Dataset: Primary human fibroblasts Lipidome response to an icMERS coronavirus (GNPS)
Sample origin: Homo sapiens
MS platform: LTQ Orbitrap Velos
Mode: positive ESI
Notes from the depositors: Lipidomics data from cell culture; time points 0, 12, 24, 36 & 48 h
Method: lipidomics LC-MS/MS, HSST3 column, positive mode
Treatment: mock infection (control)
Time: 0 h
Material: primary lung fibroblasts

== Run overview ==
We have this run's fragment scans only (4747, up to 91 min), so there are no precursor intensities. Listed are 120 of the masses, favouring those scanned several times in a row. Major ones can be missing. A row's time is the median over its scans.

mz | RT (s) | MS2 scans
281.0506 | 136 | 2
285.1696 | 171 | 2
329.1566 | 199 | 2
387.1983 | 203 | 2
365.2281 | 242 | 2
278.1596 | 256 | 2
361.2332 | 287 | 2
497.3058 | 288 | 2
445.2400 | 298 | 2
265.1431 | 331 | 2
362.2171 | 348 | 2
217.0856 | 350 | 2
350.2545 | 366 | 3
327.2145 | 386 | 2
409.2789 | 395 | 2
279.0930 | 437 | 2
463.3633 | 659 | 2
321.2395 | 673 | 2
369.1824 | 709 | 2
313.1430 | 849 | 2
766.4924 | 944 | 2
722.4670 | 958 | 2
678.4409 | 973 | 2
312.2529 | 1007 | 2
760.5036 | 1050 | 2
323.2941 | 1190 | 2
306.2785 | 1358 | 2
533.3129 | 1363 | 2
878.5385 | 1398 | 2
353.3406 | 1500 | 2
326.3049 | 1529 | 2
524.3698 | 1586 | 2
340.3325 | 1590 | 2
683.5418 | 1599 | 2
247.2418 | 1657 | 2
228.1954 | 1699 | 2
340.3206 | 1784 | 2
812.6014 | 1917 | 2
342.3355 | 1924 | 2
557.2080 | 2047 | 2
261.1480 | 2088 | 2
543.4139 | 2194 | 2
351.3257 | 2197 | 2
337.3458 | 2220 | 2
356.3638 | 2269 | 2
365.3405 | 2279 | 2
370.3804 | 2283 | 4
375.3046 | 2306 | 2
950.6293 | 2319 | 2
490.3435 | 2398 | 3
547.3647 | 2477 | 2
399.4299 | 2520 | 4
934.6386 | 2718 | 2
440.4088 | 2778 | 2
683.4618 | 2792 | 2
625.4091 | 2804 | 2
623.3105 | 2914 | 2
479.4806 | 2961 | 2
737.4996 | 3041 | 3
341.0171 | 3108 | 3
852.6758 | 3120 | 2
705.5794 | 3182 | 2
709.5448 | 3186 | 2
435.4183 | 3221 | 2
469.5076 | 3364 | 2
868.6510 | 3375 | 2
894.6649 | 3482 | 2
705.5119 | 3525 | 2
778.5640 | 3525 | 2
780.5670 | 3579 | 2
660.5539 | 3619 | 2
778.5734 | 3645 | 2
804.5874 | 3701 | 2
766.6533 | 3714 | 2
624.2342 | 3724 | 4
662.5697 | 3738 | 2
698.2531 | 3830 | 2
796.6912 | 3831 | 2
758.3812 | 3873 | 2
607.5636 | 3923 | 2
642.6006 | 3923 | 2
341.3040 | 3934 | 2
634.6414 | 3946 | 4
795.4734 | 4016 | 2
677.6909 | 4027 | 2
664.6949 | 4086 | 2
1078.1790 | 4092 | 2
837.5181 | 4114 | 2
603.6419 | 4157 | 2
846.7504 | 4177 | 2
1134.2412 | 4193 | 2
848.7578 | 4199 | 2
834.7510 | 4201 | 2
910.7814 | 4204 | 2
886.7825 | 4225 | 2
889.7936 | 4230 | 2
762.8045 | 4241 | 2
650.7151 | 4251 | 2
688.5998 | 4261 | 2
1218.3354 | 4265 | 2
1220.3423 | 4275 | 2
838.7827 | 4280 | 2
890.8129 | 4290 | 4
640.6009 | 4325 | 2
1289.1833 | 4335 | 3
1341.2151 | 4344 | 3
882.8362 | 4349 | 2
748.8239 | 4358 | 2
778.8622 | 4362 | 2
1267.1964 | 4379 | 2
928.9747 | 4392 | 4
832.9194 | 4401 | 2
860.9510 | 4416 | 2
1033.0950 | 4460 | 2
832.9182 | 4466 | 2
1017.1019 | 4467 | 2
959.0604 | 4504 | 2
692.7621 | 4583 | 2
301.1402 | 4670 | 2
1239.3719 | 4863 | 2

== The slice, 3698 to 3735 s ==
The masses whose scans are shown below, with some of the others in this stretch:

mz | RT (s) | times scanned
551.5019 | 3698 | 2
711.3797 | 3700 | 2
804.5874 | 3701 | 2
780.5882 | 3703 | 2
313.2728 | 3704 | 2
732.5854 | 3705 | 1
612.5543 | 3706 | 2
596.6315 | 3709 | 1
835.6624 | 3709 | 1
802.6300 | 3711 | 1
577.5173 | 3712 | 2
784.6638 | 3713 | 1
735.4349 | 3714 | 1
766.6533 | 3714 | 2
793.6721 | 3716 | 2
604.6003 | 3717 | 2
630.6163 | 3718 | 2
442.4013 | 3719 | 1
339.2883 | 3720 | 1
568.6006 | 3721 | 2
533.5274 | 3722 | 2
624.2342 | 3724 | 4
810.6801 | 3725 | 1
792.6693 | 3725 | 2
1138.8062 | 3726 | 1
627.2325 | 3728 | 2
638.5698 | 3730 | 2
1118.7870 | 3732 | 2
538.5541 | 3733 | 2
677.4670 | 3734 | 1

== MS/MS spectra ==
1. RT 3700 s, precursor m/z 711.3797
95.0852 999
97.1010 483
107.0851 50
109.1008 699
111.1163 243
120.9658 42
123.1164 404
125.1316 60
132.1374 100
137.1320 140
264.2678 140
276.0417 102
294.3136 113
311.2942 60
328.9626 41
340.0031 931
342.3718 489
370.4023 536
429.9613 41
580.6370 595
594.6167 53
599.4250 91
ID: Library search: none. No formula scored well. Fragments with one fitting formula: 137.1320 C10H17+, 132.1374 C7H18NO+, 125.1316 C9H17+, 123.1164 C9H15+, 111.1163 C8H15+, 109.1008 C8H13+, 107.0851 C8H11+, 97.1010 C7H13+, 95.0852 C7H11+.

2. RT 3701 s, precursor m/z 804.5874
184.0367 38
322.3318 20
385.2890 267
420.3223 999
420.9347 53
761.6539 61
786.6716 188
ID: Composition C47H83NO7P+; not identified further. Confidence 0.98. Likely class: Glycerophospholipids. This scan alone may not settle the call.
Peak formulas, by exact mass: 385.2890: C29H37+

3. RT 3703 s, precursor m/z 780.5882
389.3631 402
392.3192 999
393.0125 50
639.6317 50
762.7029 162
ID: Ion formula probably C45H83NO7P+. Confidence 0.86. Likely class: Glycerophospholipids.
Peak formulas, by exact mass: 389.3631: C23H49O4+

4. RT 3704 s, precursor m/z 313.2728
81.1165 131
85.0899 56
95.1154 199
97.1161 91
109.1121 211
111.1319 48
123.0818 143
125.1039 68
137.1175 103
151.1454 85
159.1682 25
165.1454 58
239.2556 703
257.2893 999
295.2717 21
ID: Composition C19H37O3+; not identified further. This scan alone may not settle the call. Some main peaks are unassigned, so the spectrum may be mixed.

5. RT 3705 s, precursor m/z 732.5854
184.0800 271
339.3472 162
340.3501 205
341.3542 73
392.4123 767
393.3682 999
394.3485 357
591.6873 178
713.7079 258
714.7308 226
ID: Composition C41H83NO7P+; not identified further. This scan alone may not settle the call.

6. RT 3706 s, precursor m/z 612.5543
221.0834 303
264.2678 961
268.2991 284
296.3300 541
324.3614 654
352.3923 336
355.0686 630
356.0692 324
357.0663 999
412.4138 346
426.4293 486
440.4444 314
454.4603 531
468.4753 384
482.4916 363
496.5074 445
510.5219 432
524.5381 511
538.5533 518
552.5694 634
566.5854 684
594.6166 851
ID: Composition C37H74NO5+; not identified further. Confidence 0.93.
Peak formulas, by exact mass: 264.2678: C18H34N+; 268.2991: C18H38N+; 296.3300: C20H42N+; 324.3614: C22H46N+; 352.3923: C24H50N+; 412.4138: C26H54NO2+; 426.4293: C27H56NO2+; 440.4444: C28H58NO2+; 454.4603: C29H60NO2+; 468.4753: C30H62NO2+; 482.4916: C31H64NO2+; 496.5074: C32H66NO2+; 510.5219: C33H68NO2+; 524.5381: C34H70NO2+; 538.5533: C35H72NO2+

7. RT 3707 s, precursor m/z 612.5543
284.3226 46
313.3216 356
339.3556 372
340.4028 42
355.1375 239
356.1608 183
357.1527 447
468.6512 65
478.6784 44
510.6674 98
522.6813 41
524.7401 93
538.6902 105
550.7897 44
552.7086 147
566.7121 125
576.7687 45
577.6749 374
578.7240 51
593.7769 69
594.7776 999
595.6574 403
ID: Ion formula probably C37H74NO5+. Some main peaks are unassigned, so the spectrum may be mixed.

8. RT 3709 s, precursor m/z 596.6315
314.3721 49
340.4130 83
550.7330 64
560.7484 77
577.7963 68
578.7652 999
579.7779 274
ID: Ion formula probably C39H82NO2+. This scan alone may not settle the call.

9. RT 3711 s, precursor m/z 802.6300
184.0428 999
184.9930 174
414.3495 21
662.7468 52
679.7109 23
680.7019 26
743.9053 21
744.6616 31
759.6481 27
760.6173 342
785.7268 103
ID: Ion formula probably C45H89NO8P+. Confidence 0.51.
Peak formulas, by exact mass: 760.6173: C43H87NO7P+

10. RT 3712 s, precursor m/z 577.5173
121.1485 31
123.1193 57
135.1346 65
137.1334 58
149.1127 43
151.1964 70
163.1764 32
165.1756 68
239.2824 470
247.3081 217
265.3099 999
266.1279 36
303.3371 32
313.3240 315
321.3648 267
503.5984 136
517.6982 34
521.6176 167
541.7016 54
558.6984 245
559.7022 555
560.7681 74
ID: Composition C37H69O4+; not identified further. This scan alone may not settle the call.

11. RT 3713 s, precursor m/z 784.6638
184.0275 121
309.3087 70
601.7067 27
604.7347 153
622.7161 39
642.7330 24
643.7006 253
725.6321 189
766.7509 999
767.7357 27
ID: Ion formula probably C46H90NO8+. This ion alone may not settle the call. Some main peaks are unassigned, so the spectrum may be mixed.

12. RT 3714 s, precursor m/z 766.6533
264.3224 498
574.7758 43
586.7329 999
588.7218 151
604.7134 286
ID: Composition C46H88NO7+; not identified further. This scan alone may not settle the call. Some main peaks are unassigned, so the spectrum may be mixed.

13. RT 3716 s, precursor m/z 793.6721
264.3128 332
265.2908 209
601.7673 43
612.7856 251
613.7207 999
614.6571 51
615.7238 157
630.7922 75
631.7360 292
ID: Ion formula probably C48H90NO7+. The selected precursor is its M+1 isotope peak.

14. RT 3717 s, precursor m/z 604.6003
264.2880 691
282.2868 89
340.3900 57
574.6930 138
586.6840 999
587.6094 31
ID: Composition C40H78NO2+; not identified further. This scan alone may not settle the call. Some main peaks are unassigned, so the spectrum may be mixed.

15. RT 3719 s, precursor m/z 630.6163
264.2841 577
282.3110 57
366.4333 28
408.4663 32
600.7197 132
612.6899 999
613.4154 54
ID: Composition C42H80NO2+; not identified further. This scan alone may not settle the call. Some main peaks are unassigned, so the spectrum may be mixed.

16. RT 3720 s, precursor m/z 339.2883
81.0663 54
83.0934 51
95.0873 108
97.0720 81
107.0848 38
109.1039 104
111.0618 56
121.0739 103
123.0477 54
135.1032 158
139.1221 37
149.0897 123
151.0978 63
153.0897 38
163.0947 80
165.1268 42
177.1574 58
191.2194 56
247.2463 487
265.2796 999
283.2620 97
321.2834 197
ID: Composition C21H39O3+; not identified further. This scan alone may not settle the call. Some main peaks are unassigned, so the spectrum may be mixed.

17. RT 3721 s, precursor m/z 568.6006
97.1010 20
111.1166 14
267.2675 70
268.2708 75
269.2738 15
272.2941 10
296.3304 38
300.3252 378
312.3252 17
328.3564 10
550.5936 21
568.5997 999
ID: Ion formula probably C37H78NO2+. This scan alone may not settle the call. Confidence 0.81.
Peak formulas, by exact mass: 97.1010: C7H13+; 267.2675: C18H35O+; 296.3304: C20H42N+; 300.3252: C19H42NO+; 312.3252: C20H42NO+; 550.5936: C37H76NO+; 568.5997: C37H78NO2+ (precursor)

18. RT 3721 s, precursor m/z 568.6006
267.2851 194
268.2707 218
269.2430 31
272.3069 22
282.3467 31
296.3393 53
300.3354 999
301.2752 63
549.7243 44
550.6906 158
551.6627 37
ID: Ion formula probably C37H78NO2+.

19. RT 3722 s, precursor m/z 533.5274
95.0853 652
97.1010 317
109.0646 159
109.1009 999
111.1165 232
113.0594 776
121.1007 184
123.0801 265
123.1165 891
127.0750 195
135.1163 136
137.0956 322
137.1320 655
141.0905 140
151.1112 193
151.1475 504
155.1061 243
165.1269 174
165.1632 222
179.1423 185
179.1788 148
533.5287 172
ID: Composition C36H69O2+; not identified further. Confidence 0.93.
Peak formulas, by exact mass: 95.0853: C7H11+; 97.1010: C7H13+; 109.0646: C7H9O+; 109.1009: C8H13+; 111.1165: C8H15+; 113.0594: C6H9O2+; 121.1007: C9H13+; 123.0801: C8H11O+; 123.1165: C9H15+; 127.0750: C7H11O2+; 135.1163: C10H15+; 137.0956: C9H13O+; 137.1320: C10H17+; 141.0905: C8H13O2+; 151.1112: C10H15O+; 151.1475: C11H19+; 155.1061: C9H15O2+; 165.1269: C11H17O+; 165.1632: C12H21+; 179.1423: C12H19O+; 179.1788: C13H23+; 533.5287: C36H69O2+ (precursor)

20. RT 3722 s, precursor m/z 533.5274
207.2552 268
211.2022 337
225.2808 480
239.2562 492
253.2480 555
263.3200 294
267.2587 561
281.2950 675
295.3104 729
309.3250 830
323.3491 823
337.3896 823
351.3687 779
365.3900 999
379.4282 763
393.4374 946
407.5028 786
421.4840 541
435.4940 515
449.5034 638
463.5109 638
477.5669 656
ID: Composition C36H69O2+; not identified further. This scan alone may not settle the call. Some main peaks are unassigned, so the spectrum may be mixed.

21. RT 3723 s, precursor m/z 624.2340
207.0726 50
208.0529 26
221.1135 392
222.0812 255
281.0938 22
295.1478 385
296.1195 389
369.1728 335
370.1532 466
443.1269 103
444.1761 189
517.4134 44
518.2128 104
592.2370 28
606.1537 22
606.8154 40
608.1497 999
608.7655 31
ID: Likely siloxane background ion. This scan alone may not settle the call. Confidence 0.93.

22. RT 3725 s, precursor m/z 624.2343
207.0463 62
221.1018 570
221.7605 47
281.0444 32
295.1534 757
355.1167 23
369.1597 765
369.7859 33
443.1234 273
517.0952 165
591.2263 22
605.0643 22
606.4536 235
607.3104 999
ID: Likely siloxane background ion. This scan alone may not settle the call. Confidence 0.93.

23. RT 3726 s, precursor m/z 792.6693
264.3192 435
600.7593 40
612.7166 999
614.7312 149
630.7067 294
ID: Composition C48H90NO7+; not identified further. This scan alone may not settle the call. Some main peaks are unassigned, so the spectrum may be mixed.

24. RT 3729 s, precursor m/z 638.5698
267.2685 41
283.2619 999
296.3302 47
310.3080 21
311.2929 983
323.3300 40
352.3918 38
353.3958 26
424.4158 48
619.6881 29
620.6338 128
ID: Likely formula C39H72O5 ([M+NH4]+, ion C39H76NO5+). This scan alone may not settle the call. Confidence 0.75.
Peak formulas, by exact mass: 267.2685: C18H35O+; 283.2619: C18H35O2+; 296.3302: C20H42N+; 311.2929: C20H39O2+; 323.3300: C22H43O+; 424.4158: C27H54NO2+

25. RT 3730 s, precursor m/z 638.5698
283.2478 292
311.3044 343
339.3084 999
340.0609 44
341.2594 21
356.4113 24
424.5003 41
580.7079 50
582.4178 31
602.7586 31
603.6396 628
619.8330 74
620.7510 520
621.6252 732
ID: Ion formula probably C39H76NO5+. This scan alone may not settle the call. Some main peaks are unassigned, so the spectrum may be mixed.

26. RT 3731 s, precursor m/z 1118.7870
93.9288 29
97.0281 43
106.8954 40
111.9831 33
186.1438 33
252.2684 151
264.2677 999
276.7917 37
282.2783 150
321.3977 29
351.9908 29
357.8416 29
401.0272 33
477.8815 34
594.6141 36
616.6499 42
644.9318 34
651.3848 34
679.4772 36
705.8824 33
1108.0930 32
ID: Tentatively CCCCCCCCCCCCCC=CC(O)C(COC1OC(CO)C(OC2OC(CO)C(OC3OC(CO)C(O)C(O)C3O)C(O)C2O)C(O)C1O)NC(=O)CCCCCCCCCCCCCCCCCCCCCCC or a related isomer (C60H113NO18, [M+H-H2O]+). Confidence 0.52. Likely class: Sphingolipids.
Chance of each structure for C60H113NO18 [M+H-H2O]+: 12% CCCCCCCCCCCCCC=CC(O)C(COC1OC(CO)C(OC2OC(CO)C(OC3OC(CO)C(O)C(O)C3O)C(O)C2O)C(O)C1O)NC(=O)CCCCCCCCCCCCCCCCCCCCCCC; 7% CCCCCCCCCCCCCC=CC(O)C(COC1OC(CO)C(O)C(OC2OC(CO)C(O)C(O)C2O)C1OC1OC(CO)C(O)C(O)C1O)NC(=O)CCCCCCCCCCCCCCCCCCCCCCC; 6% CCCCCCCCCCCCCC=CC(O)C(COC1OC(COC2OC(CO)C(OC3OC(CO)C(O)C(O)C3O)C(O)C2O)C(O)C(O)C1O)NC(=O)CCCCCCCCCCCCCCCCCCCCCCC; 6% iGb3Cer d18:1/24:0, CCCCCCCCCCCCCC=CC(O)C(COC1OC(CO)C(OC2OC(CO)C(O)C(OC3OC(CO)C(O)C(O)C3O)C2O)C(O)C1O)NC(=O)CCCCCCCCCCCCCCCCCCCCCCC; 69% none of these
Peak formulas, by exact mass: 97.0281: C5H5O2+; 252.2684: C17H34N+; 264.2677: C18H34N+; 282.2783: C18H36NO+

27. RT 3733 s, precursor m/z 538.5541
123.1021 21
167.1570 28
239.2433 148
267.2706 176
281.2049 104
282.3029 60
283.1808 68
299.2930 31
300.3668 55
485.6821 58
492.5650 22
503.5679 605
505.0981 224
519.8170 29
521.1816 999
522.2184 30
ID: Ion formula probably C35H72NO2+. This scan alone may not settle the call. Some main peaks are unassigned, so the spectrum may be mixed.

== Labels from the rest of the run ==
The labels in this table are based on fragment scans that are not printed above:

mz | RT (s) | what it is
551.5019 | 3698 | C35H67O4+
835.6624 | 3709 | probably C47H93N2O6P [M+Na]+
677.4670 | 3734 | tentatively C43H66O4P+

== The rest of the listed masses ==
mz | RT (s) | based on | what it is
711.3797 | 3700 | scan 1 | unassigned
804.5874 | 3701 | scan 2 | probably C47H83NO7P+
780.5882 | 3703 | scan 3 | tentatively C45H83NO7P+
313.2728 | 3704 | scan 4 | probably C19H37O3+ (the spectrum may be mixed)
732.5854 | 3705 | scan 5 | probably C41H83NO7P+
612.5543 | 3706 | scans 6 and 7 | C37H74NO5+
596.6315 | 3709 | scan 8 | tentatively C39H82NO2+
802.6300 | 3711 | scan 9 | tentatively C45H89NO8P+
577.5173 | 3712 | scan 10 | probably C37H69O4+
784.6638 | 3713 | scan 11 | tentatively C46H90NO8+ (the spectrum may be mixed)
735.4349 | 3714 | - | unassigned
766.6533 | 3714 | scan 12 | probably C46H88NO7+ (the spectrum may be mixed)
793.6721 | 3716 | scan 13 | perhaps an isotope peak of C48H90NO7+
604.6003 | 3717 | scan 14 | probably C40H78NO2+ (the spectrum may be mixed)
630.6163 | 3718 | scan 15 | probably C42H80NO2+ (the spectrum may be mixed)
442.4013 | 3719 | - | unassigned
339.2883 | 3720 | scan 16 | probably C21H39O3+ (the spectrum may be mixed)
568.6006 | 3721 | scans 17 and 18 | tentatively C37H78NO2+
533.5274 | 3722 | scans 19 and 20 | C36H69O2+
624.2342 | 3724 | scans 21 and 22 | probably a siloxane background ion
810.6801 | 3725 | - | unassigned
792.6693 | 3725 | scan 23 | probably C48H90NO7+ (the spectrum may be mixed)
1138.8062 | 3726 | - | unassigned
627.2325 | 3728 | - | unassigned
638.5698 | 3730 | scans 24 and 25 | probably C39H72O5 [M+NH4]+
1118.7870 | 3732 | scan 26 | tentatively CCCCCCCCCCCCCC=CC(O)C(COC1OC(CO)C(OC2OC(CO)C(OC3OC(CO)C(O)C(O)C3O)C(O)C2O)C(O)C1O)NC(=O)CCCCCCCCCCCCCCCCCCCCCCC or an isomer, C60H113NO18 [M+H-H2O]+
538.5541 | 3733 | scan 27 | tentatively C35H72NO2+ (the spectrum may be mixed)